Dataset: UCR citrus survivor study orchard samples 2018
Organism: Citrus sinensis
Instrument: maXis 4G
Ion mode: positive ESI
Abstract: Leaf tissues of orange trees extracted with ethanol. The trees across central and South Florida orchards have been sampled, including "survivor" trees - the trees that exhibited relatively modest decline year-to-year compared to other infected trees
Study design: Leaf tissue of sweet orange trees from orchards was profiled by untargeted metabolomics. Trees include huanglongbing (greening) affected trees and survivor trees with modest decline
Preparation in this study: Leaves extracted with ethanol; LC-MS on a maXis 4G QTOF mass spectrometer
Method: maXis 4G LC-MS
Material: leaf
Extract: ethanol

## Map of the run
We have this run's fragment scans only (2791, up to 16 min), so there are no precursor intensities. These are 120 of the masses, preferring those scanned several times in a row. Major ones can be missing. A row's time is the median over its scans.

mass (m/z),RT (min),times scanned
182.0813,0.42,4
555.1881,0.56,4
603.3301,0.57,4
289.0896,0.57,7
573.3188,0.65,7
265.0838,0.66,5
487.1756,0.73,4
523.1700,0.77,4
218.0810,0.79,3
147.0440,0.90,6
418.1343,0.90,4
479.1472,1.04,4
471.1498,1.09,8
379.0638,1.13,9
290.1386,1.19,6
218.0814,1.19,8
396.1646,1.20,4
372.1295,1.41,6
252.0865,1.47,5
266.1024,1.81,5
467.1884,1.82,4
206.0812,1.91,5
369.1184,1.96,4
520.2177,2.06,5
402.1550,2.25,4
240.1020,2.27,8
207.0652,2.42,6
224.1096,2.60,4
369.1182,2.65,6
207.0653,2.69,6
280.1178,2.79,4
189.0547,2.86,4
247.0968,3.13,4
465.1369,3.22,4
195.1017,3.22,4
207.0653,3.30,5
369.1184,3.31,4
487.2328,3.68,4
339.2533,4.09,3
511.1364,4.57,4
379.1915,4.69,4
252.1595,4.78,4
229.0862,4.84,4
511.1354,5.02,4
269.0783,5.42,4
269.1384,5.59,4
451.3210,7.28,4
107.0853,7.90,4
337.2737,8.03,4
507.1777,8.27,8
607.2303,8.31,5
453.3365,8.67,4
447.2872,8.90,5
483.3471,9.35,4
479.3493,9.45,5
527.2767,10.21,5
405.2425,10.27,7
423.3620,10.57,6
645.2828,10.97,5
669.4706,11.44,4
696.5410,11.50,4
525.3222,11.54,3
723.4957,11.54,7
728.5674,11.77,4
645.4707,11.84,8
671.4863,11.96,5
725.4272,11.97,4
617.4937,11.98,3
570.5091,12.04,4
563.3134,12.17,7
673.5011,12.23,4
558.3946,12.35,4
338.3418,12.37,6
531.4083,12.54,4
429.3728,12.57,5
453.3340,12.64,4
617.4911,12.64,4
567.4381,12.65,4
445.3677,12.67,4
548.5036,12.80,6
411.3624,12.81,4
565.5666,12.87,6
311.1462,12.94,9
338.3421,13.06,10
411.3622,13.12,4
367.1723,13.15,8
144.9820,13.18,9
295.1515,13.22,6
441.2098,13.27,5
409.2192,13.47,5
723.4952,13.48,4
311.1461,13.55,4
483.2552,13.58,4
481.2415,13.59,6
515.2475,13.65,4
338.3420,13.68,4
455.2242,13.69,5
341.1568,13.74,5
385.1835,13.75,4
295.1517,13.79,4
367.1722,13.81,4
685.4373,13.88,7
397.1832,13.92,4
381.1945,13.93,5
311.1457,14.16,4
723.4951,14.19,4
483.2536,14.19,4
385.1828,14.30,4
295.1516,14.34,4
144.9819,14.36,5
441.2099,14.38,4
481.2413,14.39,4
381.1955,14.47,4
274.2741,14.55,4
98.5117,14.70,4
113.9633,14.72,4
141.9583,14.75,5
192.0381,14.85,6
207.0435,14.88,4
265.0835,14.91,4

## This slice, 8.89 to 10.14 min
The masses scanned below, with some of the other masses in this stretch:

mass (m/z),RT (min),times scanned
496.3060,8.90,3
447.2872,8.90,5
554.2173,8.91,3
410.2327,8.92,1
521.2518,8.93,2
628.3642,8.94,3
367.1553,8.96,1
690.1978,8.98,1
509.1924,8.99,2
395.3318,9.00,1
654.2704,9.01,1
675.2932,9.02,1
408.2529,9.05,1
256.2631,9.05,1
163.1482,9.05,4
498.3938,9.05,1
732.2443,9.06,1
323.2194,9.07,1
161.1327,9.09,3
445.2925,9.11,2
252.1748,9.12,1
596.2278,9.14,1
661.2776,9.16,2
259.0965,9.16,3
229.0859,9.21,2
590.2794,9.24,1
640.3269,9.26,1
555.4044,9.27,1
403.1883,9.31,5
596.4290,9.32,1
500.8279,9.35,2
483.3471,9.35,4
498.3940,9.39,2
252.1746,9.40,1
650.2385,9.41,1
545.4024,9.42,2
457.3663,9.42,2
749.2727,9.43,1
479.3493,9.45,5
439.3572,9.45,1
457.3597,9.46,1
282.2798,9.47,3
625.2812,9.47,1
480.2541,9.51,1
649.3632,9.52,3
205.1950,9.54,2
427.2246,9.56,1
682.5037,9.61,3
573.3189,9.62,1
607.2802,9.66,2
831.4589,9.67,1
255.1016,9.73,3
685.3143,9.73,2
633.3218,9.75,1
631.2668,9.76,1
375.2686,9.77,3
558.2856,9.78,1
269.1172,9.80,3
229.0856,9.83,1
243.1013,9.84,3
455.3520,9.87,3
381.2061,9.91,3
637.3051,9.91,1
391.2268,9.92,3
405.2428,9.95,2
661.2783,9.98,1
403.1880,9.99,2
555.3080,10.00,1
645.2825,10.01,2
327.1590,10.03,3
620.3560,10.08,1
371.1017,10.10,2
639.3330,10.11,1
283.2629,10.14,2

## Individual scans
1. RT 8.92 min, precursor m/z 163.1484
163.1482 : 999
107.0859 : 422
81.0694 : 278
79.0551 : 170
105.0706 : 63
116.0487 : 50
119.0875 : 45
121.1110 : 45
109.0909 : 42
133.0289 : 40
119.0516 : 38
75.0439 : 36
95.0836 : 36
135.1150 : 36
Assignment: Composition C12H19+; not identified further. A better scan would help confirm this. Confidence 0.98.
Peak formulas, by exact mass: 79.0551 C6H7+; 81.0694 C6H9+; 105.0706 C8H9+; 107.0859 C8H11+; 163.1482 C12H19+ precursor

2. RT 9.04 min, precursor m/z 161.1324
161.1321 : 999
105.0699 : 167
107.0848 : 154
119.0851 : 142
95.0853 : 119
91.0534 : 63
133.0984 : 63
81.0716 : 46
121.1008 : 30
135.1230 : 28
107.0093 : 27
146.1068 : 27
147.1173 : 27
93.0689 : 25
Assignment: Composition C12H17+; not identified further. Confidence 1.00.
Peak formulas, by exact mass: 91.0534 C7H7+; 93.0689 C7H9+; 95.0853 C7H11+; 105.0699 C8H9+; 107.0848 C8H11+; 119.0851 C9H11+; 121.1008 C9H13+; 147.1173 C11H15+; 161.1321 C12H17+ precursor

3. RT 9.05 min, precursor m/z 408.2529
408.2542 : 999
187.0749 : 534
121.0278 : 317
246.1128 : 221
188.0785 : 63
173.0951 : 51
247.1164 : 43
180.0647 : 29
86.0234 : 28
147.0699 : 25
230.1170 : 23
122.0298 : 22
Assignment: Ion formula probably C26H34NO3+. A better scan would help confirm this. Confidence 0.77.
Peak formulas, by exact mass: 86.0234 C3H4NO2+; 121.0278 C7H5O2+; 173.0951 C12H13O+; 180.0647 C9H10NO3+; 187.0749 C12H11O2+; 230.1170 C14H16NO2+; 246.1128 C14H16NO3+; 408.2542 C26H34NO3+ precursor

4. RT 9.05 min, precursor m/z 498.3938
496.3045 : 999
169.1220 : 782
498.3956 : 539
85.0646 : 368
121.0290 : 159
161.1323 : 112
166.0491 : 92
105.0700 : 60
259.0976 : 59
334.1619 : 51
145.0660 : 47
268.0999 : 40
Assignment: Fragments with one fitting formula: 169.1220 C10H17O2+, 161.1323 C12H17+, 105.0700 C8H9+, 85.0646 C5H9O+. Formula: undetermined. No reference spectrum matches.

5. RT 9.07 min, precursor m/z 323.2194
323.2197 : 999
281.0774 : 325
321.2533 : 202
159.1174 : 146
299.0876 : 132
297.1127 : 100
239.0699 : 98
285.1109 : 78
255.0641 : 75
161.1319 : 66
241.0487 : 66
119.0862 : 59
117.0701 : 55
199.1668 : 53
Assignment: Fragments with one fitting formula: 161.1319 C12H17+, 117.0701 C9H9+. Formula: undetermined. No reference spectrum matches.

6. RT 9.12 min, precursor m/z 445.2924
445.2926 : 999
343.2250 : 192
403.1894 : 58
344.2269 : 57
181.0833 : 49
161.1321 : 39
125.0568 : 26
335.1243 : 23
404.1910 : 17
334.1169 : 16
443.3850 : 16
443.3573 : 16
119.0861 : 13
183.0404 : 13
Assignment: Ion C25H42NaO5+, likely [M+Na]+ of C25H42O5; structure open. Confidence 0.96. Likely class: Prenol lipids.
Peak formulas, by exact mass: 119.0861 C9H11+; 125.0568 C5H10NaO2+; 161.1321 C12H17+; 181.0833 C8H14NaO3+; 445.2926 C25H42NaO5+ precursor

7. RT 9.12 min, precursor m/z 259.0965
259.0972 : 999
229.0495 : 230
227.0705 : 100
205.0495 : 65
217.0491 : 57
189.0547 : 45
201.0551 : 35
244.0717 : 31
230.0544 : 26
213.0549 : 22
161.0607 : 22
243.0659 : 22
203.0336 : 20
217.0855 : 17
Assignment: Ion C15H15O4+, likely [M+H]+ of C15H14O4; structure open. Confidence 0.91. Likely class: Coumarins and derivatives.
Ranked candidates for C15H14O4 [M+H]+: Xanthoxyletin, COc1c2c(cc3oc(=O)ccc13)OC(C)(C)C=C2: 24%; 5-Methoxyseselin, COc1cc2c(c3oc(=O)ccc13)C=CC(C)(C)O2: 7%; other: 69%
Peak formulas, by exact mass: 189.0547 C11H9O3+; 201.0551 C12H9O3+; 203.0336 C11H7O4+; 205.0495 C11H9O4+; 213.0549 C13H9O3+; 217.0491 C12H9O4+; 217.0855 C13H13O3+; 227.0705 C14H11O3+; 229.0495 C13H9O4+; 244.0717 C14H12O4+•; 259.0972 C15H15O4+ precursor

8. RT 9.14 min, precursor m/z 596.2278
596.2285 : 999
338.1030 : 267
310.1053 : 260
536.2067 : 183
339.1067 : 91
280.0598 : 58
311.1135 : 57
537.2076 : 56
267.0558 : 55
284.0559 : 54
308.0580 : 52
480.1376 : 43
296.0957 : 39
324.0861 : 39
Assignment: Ion formula probably C35H34NO8+. This ion alone may not settle the call. Confidence 0.51.
Peak formulas, by exact mass: 280.0598 C16H10NO4+; 284.0559 C15H10NO5+; 310.1053 C15H18O7+•; 311.1135 C18H17NO4+•; 324.0861 C18H14NO5+; 338.1030 C19H16NO5+; 536.2067 C33H30NO6+

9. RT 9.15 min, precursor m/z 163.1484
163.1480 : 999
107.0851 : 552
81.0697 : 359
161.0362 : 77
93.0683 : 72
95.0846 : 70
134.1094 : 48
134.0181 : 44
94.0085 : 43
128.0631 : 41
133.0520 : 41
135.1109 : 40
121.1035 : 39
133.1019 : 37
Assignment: Composition C12H19+; not identified further. Confidence 1.00.
Peak formulas, by exact mass: 81.0697 C6H9+; 95.0846 C7H11+; 107.0851 C8H11+; 133.1019 C10H13+; 163.1480 C12H19+ precursor

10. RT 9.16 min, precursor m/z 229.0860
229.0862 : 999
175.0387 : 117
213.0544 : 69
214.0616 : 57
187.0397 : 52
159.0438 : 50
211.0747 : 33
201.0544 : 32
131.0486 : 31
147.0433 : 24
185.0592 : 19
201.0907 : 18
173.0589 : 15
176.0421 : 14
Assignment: Composition C14H13O3+; not identified further. Confidence 1.00. Likely class: Coumarins and derivatives.
Peak formulas, by exact mass: 131.0486 C9H7O+; 147.0433 C9H7O2+; 159.0438 C10H7O2+; 173.0589 C11H9O2+; 175.0387 C10H7O3+; 185.0592 C12H9O2+; 201.0544 C12H9O3+; 201.0907 C13H13O2+; 211.0747 C14H11O2+; 213.0544 C13H9O3+; 214.0616 C13H10O3+•; 229.0862 C14H13O3+ precursor

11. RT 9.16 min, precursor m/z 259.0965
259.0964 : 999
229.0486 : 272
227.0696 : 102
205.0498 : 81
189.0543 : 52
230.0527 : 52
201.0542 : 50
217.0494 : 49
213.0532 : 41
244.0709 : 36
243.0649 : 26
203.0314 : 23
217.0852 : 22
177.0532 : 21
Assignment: Ion C15H15O4+, likely [M+H]+ of C15H14O4; structure open. Confidence 0.91. Likely class: Coumarins and derivatives.
Ranked candidates for C15H14O4 [M+H]+: Xanthoxyletin, COc1c2c(cc3oc(=O)ccc13)OC(C)(C)C=C2: 24%; 5-Methoxyseselin, COc1cc2c(c3oc(=O)ccc13)C=CC(C)(C)O2: 7%; other: 69%
Peak formulas, by exact mass: 189.0543 C11H9O3+; 201.0542 C12H9O3+; 205.0498 C11H9O4+; 217.0494 C12H9O4+; 217.0852 C13H13O3+; 227.0696 C14H11O3+; 229.0486 C13H9O4+; 243.0649 C14H11O4+; 259.0964 C15H15O4+ precursor

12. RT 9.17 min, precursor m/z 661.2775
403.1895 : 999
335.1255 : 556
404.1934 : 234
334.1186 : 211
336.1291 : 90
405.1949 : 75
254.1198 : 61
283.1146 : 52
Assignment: Ion C39H42NaO8+, likely [M+Na]+ of C39H42O8; structure open. Confidence 0.80.
Peak formulas, by exact mass: 283.1146 C12H20NaO6+; 334.1186 C21H18O4+•; 335.1255 C19H20NaO4+; 403.1895 C26H27O4+

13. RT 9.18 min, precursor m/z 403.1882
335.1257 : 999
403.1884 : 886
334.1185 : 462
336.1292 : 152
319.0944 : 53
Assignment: Ion C24H28NaO4+, likely [M+Na]+ of C24H28O4; structure open. Confidence 0.98.
Ranked candidates for C24H28O4 [M+Na]+: Ponfolin, C=CC(C)(C)Oc1c2c(c(C(C)(C)C=C)c3oc(=O)ccc13)OC(C)(C)C=C2: 26%; Clausarin, C=CC(C)(C)c1cc2c(O)c3c(c(C(C)(C)C=C)c2oc1=O)OC(C)(C)C=C3: 4%; other: 70%
Peak formulas, by exact mass: 319.0944 C18H16NaO4+; 335.1257 C19H20NaO4+; 403.1884 C24H28NaO4+ precursor

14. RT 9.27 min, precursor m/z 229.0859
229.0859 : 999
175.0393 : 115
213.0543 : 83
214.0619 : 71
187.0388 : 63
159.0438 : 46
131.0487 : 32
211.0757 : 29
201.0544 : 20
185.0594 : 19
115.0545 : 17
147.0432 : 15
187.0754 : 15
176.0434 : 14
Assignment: Ion C14H13O3+, likely [M+H]+ of C14H12O3; structure open. Confidence 0.96.
Ranked candidates for C14H12O3 [M+H]+: Seselin, CC1(C)C=Cc2c(ccc3ccc(=O)oc23)O1: 19%; Xanthyletin, CC1(C)C=Cc2cc3ccc(=O)oc3cc2O1: 11%; other: 70%
Peak formulas, by exact mass: 115.0545 C9H7+; 131.0487 C9H7O+; 147.0432 C9H7O2+; 159.0438 C10H7O2+; 175.0393 C10H7O3+; 185.0594 C12H9O2+; 187.0388 C11H7O3+; 187.0754 C12H11O2+; 201.0544 C12H9O3+; 211.0757 C14H11O2+; 213.0543 C13H9O3+; 214.0619 C13H10O3+•; 229.0859 C14H13O3+ precursor

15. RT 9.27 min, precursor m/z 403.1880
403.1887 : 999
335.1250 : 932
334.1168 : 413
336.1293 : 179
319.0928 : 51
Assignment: Ion C24H28NaO4+, likely [M+Na]+ of C24H28O4; structure open. Confidence 0.98.
Ranked candidates for C24H28O4 [M+Na]+: Ponfolin, C=CC(C)(C)Oc1c2c(c(C(C)(C)C=C)c3oc(=O)ccc13)OC(C)(C)C=C2: 26%; Clausarin, C=CC(C)(C)c1cc2c(O)c3c(c(C(C)(C)C=C)c2oc1=O)OC(C)(C)C=C3: 4%; other: 70%
Peak formulas, by exact mass: 319.0928 C18H16NaO4+; 334.1168 C19H19NaO4+•; 335.1250 C19H20NaO4+; 403.1887 C24H28NaO4+ precursor

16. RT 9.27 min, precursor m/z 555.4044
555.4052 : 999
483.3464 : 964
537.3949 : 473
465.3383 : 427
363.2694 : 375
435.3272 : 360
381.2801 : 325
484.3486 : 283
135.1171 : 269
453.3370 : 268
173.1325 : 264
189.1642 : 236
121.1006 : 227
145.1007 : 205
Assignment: Composition C35H55O5+; not identified further. Confidence 0.94.
Peak formulas, by exact mass: 121.1006 C9H13+; 135.1171 C10H15+; 145.1007 C11H13+; 173.1325 C13H17+; 189.1642 C14H21+; 453.3370 C30H45O3+; 483.3464 C31H47O4+; 537.3949 C35H53O4+; 555.4052 C35H55O5+ precursor

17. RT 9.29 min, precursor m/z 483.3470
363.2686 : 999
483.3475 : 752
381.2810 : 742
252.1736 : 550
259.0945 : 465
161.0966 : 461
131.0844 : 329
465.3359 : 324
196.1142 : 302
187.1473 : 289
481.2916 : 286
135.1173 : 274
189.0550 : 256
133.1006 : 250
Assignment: Composition C31H47O4+; not identified further. Confidence 0.97.
Peak formulas, by exact mass: 131.0844 C10H11+; 133.1006 C10H13+; 135.1173 C10H15+; 161.0966 C11H13O+; 187.1473 C14H19+; 189.0550 C11H9O3+; 363.2686 C26H35O+; 465.3359 C31H45O3+; 483.3475 C31H47O4+ precursor

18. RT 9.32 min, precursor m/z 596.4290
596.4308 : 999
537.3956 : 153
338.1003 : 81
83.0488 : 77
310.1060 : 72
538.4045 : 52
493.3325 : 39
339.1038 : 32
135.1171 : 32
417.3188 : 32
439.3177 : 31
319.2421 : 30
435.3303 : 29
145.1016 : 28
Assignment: Fragments with one fitting formula: 145.1016 C11H13+, 135.1171 C10H15+, 83.0488 C5H7O+. Formula: undetermined. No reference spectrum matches.

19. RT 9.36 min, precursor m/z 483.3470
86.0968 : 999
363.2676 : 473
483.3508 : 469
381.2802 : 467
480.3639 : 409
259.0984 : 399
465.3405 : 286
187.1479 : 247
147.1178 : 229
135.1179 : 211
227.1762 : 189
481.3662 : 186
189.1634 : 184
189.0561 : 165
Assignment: Fragments with one fitting formula: 86.0968 C5H12N+. Formula: undetermined. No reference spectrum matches.

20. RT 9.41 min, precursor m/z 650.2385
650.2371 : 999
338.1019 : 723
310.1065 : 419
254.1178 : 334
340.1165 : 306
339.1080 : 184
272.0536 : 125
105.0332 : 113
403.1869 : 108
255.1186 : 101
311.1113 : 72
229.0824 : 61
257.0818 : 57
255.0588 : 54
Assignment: Composition C38H36NO9+; not identified further. A better scan would help confirm this. Confidence 0.90.
Peak formulas, by exact mass: 105.0332 C7H5O+; 254.1178 C16H16NO2+; 310.1065 C18H16NO4+; 338.1019 C19H16NO5+; 340.1165 C19H18NO5+; 650.2371 C38H36NO9+ precursor

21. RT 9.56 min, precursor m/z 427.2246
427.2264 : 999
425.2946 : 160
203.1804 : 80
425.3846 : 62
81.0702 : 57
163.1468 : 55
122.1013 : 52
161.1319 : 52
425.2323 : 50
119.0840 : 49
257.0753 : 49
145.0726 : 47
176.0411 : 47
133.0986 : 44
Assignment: Fragments with one fitting formula: 161.1319 C12H17+, 81.0702 C6H9+. Formula: undetermined. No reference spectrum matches.

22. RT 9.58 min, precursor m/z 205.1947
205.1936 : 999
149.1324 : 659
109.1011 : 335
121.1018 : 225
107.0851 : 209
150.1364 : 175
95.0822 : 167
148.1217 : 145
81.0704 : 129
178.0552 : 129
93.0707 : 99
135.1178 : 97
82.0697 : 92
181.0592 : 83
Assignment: Composition C15H25+; not identified further. Confidence 1.00.
Peak formulas, by exact mass: 81.0704 C6H9+; 93.0707 C7H9+; 107.0851 C8H11+; 109.1011 C8H13+; 121.1018 C9H13+; 149.1324 C11H17+; 205.1936 C15H25+ precursor

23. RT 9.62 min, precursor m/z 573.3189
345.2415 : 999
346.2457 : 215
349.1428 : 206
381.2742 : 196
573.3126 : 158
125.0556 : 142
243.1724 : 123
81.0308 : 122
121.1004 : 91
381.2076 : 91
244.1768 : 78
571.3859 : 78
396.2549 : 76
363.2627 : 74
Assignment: Fragments with one fitting formula: 121.1004 C9H13+. Formula: undetermined. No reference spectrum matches.

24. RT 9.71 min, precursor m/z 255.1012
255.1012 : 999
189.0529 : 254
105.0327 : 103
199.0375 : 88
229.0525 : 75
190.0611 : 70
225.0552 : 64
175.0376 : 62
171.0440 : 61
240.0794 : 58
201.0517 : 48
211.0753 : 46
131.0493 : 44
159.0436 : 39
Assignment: Composition C16H15O3+; not identified further.

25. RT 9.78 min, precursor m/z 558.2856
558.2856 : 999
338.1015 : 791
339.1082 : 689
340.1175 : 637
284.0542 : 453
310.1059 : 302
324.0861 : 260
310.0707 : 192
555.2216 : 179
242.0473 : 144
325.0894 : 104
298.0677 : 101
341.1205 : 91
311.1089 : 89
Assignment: Ion formula probably C34H40NO6+. Confidence 0.54.
Peak formulas, by exact mass: 284.0542 C15H10NO5+; 310.0707 C17H12NO5+; 310.1059 C18H16NO4+; 324.0861 C18H14NO5+; 338.1015 C19H16NO5+; 339.1082 C19H17NO5+•; 340.1175 C19H18NO5+; 558.2856 C34H40NO6+ precursor

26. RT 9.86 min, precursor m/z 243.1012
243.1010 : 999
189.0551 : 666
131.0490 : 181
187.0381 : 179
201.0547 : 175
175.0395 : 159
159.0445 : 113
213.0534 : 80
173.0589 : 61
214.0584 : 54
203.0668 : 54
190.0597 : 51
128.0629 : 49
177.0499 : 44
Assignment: Composition C15H15O3+; not identified further. Confidence 1.00. Likely class: Coumarins and derivatives.
Peak formulas, by exact mass: 131.0490 C9H7O+; 159.0445 C10H7O2+; 173.0589 C11H9O2+; 175.0395 C10H7O3+; 187.0381 C11H7O3+; 189.0551 C11H9O3+; 201.0547 C12H9O3+; 213.0534 C13H9O3+; 243.1010 C15H15O3+ precursor

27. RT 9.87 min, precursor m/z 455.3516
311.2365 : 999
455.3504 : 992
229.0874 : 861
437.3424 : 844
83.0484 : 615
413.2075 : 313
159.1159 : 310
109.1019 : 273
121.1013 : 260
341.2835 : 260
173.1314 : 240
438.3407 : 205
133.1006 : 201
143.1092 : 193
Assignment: Ion C30H47O3+, likely [M+H]+ of C30H46O3; structure open. Confidence 0.81.
Peak formulas, by exact mass: 83.0484 C5H7O+; 109.1019 C8H13+; 121.1013 C9H13+; 133.1006 C10H13+; 159.1159 C12H15+; 173.1314 C13H17+; 311.2365 C22H31O+; 341.2835 C24H37O+; 437.3424 C30H45O2+; 455.3504 C30H47O3+ precursor

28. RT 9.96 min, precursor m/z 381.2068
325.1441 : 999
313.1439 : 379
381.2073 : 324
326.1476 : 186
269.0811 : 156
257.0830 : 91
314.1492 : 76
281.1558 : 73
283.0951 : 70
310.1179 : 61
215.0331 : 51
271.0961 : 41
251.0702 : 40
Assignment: Ion C24H29O4+, likely [M+H]+ of C24H28O4; structure open. Confidence 0.91.
Peak formulas, by exact mass: 215.0331 C12H7O4+; 251.0702 C16H11O3+; 269.0811 C16H13O4+; 271.0961 C16H15O4+; 283.0951 C17H15O4+; 313.1439 C19H21O4+; 325.1441 C20H21O4+; 381.2073 C24H29O4+ precursor

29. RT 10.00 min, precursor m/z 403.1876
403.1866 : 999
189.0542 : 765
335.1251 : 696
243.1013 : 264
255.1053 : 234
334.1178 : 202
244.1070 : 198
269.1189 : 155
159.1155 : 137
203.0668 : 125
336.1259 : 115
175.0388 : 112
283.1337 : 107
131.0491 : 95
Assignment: Ion formula probably C24H28NaO4+. Confidence 0.60.
Peak formulas, by exact mass: 131.0491 C9H7O+; 175.0388 C10H7O3+; 189.0542 C11H9O3+; 203.0668 C10H12NaO3+; 243.1013 C15H15O3+; 244.1070 C13H17NaO3+•; 334.1178 C19H19NaO4+•; 335.1251 C19H20NaO4+; 403.1866 C24H28NaO4+ precursor

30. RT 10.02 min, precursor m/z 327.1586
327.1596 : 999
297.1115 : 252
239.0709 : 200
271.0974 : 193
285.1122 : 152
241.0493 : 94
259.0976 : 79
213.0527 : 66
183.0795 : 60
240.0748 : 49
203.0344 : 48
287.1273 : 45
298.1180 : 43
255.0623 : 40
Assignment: Ion C20H23O4+, likely [M+H]+ of C20H22O4; structure open. Confidence 0.98.
Ranked candidates for C20H22O4 [M+H]+: Dentatin, C=CC(C)(C)c1c2c(c(OC)c3ccc(=O)oc13)C=CC(C)(C)O2: 29%; C=CC(C)(C)c1c(OC)c2c(c3ccc(=O)oc13)OC(C)(C)C=C2: 17%; other: 54%
Peak formulas, by exact mass: 183.0795 C13H11O+; 203.0344 C11H7O4+; 239.0709 C15H11O3+; 241.0493 C14H9O4+; 285.1122 C17H17O4+; 287.1273 C17H19O4+; 297.1115 C18H17O4+

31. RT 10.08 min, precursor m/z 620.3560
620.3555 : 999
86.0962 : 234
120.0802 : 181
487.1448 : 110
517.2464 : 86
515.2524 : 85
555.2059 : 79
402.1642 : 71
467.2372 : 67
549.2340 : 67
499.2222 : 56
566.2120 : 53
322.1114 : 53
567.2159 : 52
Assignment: Fragments with one fitting formula: 120.0802 C8H10N+, 86.0962 C5H12N+. Formula: undetermined. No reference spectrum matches.

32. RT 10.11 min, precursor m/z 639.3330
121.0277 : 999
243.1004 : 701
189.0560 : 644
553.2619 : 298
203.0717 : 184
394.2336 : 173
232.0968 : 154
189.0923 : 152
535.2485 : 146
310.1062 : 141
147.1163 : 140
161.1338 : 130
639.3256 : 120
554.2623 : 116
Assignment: Fragments with one fitting formula: 147.1163 C11H15+. Formula: undetermined. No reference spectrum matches.

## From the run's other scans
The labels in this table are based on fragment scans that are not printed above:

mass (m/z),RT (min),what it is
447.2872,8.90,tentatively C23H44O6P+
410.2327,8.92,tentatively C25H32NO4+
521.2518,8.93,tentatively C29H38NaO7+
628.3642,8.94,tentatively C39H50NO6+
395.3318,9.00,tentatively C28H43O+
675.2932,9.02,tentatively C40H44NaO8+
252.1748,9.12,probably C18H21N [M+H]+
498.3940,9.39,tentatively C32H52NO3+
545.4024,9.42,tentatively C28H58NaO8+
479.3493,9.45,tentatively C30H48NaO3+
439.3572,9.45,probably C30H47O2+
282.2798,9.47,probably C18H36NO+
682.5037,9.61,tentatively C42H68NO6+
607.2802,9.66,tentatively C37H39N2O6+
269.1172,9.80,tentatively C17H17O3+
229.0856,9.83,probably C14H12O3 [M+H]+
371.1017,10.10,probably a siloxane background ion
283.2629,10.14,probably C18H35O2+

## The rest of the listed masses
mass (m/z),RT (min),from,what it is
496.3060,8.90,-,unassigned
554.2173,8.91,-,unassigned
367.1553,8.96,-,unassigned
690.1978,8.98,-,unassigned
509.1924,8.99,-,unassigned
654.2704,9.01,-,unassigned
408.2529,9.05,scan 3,tentatively C26H34NO3+
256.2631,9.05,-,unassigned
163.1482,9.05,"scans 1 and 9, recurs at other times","probably C12H19+ (perhaps background, or a peak's tail)"
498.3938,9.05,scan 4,unassigned
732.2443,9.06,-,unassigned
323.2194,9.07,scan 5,unassigned
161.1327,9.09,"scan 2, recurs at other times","C12H17+ (perhaps background, or a peak's tail)"
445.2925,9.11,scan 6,probably C25H42O5 [M+Na]+
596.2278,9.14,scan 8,tentatively C35H34NO8+
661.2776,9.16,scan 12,probably C39H42O8 [M+Na]+
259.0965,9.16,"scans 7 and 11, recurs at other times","probably C15H14O4 [M+H]+ (perhaps background, or a peak's tail)"
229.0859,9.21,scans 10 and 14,probably C14H12O3 [M+H]+
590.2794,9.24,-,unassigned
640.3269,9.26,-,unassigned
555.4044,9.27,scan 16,C35H55O5+
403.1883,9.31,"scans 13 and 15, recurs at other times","probably C24H28O4 [M+Na]+ (perhaps background, or a peak's tail)"
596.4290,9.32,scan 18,unassigned
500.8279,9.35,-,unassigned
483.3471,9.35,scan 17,C31H47O4+
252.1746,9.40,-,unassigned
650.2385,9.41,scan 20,probably C38H36NO9+
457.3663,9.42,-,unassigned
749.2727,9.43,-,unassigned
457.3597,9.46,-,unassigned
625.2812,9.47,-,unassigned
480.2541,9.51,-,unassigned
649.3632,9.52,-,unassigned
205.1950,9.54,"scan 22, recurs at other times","C15H25+ (perhaps background, or a peak's tail)"
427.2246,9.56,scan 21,unassigned
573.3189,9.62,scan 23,unassigned
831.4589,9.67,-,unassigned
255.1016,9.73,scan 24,probably C16H15O3+
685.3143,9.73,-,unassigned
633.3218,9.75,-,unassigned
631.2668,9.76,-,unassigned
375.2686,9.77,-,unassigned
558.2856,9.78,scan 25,tentatively C34H40NO6+
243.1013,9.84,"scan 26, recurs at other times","C15H15O3+ (perhaps background, or a peak's tail)"
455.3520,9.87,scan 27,probably C30H46O3 [M+H]+
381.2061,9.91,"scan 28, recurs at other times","probably C24H28O4 [M+H]+ (perhaps background, or a peak's tail)"
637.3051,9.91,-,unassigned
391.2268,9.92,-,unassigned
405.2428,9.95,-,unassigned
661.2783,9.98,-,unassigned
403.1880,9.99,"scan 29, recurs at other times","tentatively C24H28NaO4+ (perhaps background, or a peak's tail)"
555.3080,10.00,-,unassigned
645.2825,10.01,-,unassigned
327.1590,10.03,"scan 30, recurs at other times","probably C20H22O4 [M+H]+ (perhaps background, or a peak's tail)"
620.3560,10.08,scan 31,unassigned
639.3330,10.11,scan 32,unassigned